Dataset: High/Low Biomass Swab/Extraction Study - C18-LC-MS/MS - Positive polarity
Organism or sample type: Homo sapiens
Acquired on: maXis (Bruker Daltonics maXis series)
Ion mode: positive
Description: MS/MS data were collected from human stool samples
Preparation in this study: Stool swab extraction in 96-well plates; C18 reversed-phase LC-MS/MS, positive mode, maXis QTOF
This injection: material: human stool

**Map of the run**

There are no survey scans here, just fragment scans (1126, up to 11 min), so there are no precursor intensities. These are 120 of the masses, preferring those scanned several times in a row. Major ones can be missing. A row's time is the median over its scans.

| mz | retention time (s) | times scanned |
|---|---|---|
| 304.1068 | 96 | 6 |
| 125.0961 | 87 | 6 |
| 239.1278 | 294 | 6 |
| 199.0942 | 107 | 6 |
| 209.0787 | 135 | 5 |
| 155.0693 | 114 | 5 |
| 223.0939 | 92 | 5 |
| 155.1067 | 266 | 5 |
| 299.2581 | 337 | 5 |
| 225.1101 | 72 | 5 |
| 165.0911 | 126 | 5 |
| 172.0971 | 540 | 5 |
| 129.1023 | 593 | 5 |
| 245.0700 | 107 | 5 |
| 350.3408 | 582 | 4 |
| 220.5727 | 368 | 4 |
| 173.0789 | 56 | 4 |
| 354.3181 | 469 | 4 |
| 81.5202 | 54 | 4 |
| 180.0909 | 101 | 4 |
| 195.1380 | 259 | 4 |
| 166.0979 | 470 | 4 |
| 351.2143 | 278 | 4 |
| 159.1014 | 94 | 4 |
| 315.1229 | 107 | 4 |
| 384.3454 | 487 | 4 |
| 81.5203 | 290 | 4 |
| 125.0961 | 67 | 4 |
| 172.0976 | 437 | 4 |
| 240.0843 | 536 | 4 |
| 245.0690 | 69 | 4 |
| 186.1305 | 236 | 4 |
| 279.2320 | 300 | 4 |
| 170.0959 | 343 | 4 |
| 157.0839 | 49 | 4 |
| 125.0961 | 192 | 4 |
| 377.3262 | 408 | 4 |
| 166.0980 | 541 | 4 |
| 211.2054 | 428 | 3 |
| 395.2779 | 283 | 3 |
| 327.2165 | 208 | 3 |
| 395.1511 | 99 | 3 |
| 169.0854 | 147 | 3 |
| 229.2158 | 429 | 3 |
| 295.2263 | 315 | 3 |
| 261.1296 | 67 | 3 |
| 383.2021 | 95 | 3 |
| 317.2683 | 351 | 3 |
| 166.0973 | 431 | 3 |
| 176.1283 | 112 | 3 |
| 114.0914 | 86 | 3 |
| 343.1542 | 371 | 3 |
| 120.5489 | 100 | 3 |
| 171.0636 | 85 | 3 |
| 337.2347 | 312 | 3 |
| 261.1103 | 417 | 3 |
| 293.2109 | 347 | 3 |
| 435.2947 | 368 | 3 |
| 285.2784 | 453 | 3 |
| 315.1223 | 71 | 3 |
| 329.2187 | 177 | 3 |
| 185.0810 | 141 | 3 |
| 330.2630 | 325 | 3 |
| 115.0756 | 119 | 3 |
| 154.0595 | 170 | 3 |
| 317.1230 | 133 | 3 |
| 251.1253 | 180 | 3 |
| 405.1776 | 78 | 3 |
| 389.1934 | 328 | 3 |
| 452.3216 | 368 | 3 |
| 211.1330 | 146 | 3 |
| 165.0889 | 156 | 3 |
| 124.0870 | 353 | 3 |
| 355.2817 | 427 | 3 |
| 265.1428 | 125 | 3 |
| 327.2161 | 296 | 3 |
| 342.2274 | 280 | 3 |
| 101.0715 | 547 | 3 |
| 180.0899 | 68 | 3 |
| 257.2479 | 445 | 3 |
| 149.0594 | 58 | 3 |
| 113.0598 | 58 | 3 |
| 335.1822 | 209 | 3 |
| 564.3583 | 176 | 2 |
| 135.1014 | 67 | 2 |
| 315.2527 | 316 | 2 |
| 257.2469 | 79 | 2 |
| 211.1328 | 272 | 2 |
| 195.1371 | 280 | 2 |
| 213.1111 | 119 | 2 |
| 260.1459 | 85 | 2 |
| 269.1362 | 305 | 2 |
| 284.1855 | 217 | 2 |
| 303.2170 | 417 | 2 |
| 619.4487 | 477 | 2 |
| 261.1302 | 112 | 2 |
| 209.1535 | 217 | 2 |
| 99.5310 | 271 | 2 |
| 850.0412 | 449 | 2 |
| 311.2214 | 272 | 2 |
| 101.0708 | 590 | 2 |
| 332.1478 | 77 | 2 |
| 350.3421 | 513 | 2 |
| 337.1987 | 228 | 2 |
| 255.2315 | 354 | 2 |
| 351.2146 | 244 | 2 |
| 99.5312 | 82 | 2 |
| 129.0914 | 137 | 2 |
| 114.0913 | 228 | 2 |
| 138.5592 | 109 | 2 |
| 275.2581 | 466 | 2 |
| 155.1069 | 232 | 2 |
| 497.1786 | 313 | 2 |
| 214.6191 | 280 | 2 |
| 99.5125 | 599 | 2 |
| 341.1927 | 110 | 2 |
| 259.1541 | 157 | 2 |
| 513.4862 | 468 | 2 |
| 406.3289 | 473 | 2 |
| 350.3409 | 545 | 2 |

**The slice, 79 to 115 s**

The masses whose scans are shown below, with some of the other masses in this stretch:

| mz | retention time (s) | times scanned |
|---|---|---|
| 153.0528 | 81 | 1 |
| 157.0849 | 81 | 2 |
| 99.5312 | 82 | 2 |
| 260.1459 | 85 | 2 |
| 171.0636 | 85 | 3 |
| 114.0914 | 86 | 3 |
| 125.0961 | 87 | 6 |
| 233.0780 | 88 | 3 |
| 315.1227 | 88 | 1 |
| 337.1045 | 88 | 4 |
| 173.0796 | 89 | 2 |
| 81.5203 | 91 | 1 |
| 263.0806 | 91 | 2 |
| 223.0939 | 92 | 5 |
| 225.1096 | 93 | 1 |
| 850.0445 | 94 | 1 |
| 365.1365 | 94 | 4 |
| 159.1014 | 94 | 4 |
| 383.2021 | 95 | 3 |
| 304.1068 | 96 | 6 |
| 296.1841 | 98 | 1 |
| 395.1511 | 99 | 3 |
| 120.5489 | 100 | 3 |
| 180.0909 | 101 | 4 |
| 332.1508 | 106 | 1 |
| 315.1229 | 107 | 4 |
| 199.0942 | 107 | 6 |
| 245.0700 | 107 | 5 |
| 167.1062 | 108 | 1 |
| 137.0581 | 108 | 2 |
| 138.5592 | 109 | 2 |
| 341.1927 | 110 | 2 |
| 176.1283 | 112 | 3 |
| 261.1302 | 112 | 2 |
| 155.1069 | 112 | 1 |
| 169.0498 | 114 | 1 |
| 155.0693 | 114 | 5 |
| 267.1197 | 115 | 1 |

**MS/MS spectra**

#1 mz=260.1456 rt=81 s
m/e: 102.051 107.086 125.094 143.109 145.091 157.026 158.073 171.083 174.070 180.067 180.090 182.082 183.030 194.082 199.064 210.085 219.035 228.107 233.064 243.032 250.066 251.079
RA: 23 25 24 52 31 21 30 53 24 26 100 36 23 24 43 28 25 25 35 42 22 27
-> By mass alone: 107.086 C8H11+. Formula: undetermined. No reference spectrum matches.

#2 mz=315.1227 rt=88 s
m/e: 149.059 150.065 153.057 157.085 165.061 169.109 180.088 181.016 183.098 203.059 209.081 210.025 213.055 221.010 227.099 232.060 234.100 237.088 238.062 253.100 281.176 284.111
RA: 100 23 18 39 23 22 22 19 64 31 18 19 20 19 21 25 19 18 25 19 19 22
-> Composition C18H19O5+; not identified further. A better scan would help confirm this. Much of the strong signal is not assigned to this ion.

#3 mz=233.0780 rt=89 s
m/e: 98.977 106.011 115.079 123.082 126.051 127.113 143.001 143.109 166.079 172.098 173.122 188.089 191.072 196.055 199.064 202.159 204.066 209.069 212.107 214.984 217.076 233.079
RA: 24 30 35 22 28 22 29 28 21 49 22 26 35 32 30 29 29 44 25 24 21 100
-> Best ion formula, uncertain: C11H14NaO4+. This ion alone may not settle the call. Much of the strong signal is not assigned to this ion.

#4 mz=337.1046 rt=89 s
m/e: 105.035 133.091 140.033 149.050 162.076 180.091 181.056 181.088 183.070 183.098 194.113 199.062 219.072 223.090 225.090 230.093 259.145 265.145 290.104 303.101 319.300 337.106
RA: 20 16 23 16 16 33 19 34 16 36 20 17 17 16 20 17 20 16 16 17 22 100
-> Best ion formula, uncertain: C18H18NaO5+. This ion alone may not settle the call. Much of the strong signal is not assigned to this ion.

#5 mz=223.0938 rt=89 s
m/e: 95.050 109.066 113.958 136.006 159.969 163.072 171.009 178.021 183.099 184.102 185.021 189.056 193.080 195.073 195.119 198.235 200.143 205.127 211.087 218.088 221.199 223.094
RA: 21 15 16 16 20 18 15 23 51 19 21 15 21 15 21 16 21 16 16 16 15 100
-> Losses from the precursor: C2H4O2 to 163.072. Formula: undetermined. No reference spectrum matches.

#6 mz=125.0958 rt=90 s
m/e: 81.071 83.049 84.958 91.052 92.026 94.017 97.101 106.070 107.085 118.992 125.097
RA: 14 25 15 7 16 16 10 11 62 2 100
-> Likely formula C8H12O ([M+H]+, ion C8H13O+).
Possible structures for C8H12O [M+H]+ (probability):
  2,3-Dimethyl-2-cyclohexen-1-one, CC1=C(C)C(=O)CCC1 (10%)
  3-Isopropyl-2-cyclopenten-1-one, CC(C)C1=CC(=O)CC1 (5%)
  3-methylidene-8-oxabicyclo[3.2.1]octane, C=C1CC2CCC(C1)O2 (4%)
  none of these (81%)
Annotated peaks:
  125.097 = C8H13O+ (precursor)
  107.085 = C8H11+ loss of H2O
  97.101 = C7H13+ loss of CO
  83.049 = C5H7O+ loss of C3H6
  81.071 = C6H9+ loss of C2H4O

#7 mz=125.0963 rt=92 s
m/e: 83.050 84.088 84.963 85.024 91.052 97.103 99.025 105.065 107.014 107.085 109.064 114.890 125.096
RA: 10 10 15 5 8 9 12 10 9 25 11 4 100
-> Likely formula C8H12O ([M+H]+, ion C8H13O+).

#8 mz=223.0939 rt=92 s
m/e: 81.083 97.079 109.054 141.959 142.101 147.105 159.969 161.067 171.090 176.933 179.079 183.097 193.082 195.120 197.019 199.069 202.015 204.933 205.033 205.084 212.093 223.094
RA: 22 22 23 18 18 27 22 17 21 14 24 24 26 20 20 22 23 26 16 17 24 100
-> Losses from the precursor: H2O to 205.084. Formula: undetermined. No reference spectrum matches.

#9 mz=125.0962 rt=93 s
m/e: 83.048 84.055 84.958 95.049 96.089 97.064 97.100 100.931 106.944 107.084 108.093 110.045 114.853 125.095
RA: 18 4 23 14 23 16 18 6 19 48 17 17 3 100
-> Best ion formula, uncertain: C8H13O+.

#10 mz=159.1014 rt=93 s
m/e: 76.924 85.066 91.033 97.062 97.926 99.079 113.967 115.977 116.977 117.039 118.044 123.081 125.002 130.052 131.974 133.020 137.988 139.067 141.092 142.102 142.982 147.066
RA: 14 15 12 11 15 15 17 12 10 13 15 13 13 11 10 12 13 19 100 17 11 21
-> Composition C8H15O3+; not identified further. Much of the strong signal is not assigned to this ion.

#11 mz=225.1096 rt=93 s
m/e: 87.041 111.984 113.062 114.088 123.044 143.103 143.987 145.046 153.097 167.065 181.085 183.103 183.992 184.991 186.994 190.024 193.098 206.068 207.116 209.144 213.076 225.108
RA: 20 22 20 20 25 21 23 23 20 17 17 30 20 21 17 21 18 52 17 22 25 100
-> Formula: undetermined. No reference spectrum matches.

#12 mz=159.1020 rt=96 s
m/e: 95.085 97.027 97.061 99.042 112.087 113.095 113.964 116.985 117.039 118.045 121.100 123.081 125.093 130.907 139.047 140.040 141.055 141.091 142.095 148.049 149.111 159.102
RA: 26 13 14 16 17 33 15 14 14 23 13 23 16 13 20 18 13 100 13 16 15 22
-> Composition C8H15O3+; not identified further. Much of the strong signal is not assigned to this ion.

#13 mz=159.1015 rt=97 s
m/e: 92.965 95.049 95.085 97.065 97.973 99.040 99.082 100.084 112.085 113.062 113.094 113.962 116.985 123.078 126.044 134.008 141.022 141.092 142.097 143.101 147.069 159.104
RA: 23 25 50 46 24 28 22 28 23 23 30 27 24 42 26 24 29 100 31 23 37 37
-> Composition C8H15O3+; not identified further. Much of the strong signal is not assigned to this ion.

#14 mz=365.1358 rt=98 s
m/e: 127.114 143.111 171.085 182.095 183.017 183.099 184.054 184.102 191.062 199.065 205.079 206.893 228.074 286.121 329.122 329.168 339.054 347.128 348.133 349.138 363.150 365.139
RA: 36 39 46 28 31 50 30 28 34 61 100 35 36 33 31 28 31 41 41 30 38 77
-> Best ion formula, uncertain: C20H22NaO5+. This ion alone may not settle the call. Much of the strong signal is not assigned to this ion.

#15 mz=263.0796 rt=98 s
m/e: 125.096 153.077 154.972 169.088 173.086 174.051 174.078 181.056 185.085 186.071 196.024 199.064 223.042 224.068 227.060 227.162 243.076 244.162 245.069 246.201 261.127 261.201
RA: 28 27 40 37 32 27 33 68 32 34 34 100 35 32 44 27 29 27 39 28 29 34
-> Losses from the precursor: H2O to 245.069, 2 H2O to 227.060, CH2O2 + H2O to 199.064. Formula: undetermined. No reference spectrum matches.

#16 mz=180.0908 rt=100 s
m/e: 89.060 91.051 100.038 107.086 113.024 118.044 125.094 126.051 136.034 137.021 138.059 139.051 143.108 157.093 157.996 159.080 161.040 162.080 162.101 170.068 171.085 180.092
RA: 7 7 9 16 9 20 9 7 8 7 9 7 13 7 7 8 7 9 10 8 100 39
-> By mass alone: 107.086 C8H11+. Formula: undetermined. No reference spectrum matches.

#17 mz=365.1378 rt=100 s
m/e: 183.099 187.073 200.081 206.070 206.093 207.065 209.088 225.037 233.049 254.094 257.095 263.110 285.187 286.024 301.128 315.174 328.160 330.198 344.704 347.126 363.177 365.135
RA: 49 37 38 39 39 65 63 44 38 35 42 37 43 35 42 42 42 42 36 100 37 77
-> Best ion formula, uncertain: C20H22NaO5+. This ion alone may not settle the call. Much of the strong signal is not assigned to this ion.

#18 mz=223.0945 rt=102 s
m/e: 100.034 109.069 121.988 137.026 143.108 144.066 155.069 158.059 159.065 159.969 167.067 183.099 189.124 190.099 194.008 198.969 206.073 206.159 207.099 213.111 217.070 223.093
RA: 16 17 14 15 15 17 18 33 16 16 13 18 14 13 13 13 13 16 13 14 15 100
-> Best ion formula, uncertain: C10H16NaO4+. This ion alone may not settle the call. Much of the strong signal is not assigned to this ion.

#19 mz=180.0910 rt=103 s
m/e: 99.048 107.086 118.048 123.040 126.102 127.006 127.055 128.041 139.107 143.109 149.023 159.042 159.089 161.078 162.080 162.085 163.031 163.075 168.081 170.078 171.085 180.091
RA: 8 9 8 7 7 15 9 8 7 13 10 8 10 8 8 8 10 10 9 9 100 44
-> By mass alone: 107.086 C8H11+. Formula: undetermined. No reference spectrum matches.

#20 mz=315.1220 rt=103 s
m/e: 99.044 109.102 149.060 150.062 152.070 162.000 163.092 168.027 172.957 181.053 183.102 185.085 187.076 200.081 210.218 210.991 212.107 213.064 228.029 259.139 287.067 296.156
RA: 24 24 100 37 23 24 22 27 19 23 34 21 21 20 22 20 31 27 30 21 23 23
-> Best ion formula, uncertain: C18H19O5+. A better scan would help confirm this. Much of the strong signal is not assigned to this ion.

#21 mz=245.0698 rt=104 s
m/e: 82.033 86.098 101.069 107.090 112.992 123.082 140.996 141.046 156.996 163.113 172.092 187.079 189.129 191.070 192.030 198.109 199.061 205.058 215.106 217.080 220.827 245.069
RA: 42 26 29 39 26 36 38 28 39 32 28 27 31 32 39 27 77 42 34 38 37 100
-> By mass alone: 123.082 C8H11O+, 86.098 C5H12N+. Possible markers: 86.098 (leucine or isoleucine immonium). Formula: undetermined. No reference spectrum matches.

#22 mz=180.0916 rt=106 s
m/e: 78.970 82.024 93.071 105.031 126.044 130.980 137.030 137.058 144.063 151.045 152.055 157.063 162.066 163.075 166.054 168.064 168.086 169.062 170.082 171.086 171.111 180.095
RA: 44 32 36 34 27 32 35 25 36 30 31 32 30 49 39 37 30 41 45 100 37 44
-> Formula: undetermined. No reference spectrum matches.

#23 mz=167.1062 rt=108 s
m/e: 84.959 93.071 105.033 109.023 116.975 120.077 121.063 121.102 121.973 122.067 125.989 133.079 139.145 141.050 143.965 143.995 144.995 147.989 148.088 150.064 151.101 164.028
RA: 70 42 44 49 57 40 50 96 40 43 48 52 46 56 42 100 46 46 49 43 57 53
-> Best ion formula, uncertain: C10H15O2+. Much of the strong signal is not assigned to this ion.

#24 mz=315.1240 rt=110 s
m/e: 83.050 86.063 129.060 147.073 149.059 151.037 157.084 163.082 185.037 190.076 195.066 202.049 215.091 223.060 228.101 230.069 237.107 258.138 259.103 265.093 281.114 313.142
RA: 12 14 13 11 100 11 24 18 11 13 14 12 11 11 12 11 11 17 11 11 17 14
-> Best ion formula, uncertain: C18H19O5+. A better scan would help confirm this. Much of the strong signal is not assigned to this ion.

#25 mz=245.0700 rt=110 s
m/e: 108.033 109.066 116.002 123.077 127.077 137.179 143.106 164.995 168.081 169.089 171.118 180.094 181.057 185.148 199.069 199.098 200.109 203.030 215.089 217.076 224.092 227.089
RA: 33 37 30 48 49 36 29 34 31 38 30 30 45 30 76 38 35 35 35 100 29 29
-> Losses from the precursor: CO to 217.076. By mass alone: 109.066 C7H9O+. Formula: undetermined. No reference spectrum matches.

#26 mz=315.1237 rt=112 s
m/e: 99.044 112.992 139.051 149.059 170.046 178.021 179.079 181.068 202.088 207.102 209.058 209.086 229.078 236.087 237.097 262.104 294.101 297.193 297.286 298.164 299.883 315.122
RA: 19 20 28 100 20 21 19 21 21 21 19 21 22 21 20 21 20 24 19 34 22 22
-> Best ion formula, uncertain: C18H19O5+. A better scan would help confirm this. Much of the strong signal is not assigned to this ion.

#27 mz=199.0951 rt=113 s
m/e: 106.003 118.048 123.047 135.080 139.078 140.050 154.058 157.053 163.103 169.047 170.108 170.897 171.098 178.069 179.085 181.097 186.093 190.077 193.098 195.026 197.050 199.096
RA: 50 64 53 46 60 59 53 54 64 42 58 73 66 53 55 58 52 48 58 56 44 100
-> Best ion formula, uncertain: C10H15O4+. A better scan would help confirm this. Much of the strong signal is not assigned to this ion.

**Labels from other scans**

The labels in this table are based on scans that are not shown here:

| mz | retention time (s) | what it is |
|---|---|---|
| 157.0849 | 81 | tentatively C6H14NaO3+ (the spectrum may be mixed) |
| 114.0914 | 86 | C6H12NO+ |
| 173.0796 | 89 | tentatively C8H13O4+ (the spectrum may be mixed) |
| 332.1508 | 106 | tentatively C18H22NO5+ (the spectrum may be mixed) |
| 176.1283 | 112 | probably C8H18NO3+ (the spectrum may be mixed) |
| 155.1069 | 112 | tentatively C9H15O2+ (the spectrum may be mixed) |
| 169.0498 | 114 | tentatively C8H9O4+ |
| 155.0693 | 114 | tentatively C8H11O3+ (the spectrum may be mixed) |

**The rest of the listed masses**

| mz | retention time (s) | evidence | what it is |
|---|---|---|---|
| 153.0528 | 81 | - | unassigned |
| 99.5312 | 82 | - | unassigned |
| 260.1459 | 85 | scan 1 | unassigned |
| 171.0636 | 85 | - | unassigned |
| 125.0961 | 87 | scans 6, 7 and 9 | probably C8H12O [M+H]+ |
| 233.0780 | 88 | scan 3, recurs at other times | tentatively C11H14NaO4+ (the spectrum may be mixed) (perhaps background, or a peak's tail) |
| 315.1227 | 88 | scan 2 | probably C18H19O5+ (the spectrum may be mixed) |
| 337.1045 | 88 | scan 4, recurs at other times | tentatively C18H18NaO5+ (the spectrum may be mixed) (perhaps background, or a peak's tail) |
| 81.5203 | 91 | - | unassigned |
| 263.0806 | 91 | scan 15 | unassigned |
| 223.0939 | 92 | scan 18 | tentatively C10H16NaO4+ (the spectrum may be mixed) |
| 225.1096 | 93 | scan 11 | unassigned |
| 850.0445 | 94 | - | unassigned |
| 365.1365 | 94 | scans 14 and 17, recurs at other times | tentatively C20H22NaO5+ (the spectrum may be mixed) (perhaps background, or a peak's tail) |
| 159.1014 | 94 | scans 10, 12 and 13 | probably C8H15O3+ (the spectrum may be mixed) |
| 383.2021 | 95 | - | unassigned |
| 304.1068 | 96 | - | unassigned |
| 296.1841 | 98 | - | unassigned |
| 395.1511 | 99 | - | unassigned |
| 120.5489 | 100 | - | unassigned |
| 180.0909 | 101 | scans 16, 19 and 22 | unassigned |
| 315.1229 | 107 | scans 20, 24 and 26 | tentatively C18H19O5+ (the spectrum may be mixed) |
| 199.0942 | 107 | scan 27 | tentatively C10H15O4+ (the spectrum may be mixed) |
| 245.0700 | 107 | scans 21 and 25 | unassigned |
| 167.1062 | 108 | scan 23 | tentatively C10H15O2+ (the spectrum may be mixed) |
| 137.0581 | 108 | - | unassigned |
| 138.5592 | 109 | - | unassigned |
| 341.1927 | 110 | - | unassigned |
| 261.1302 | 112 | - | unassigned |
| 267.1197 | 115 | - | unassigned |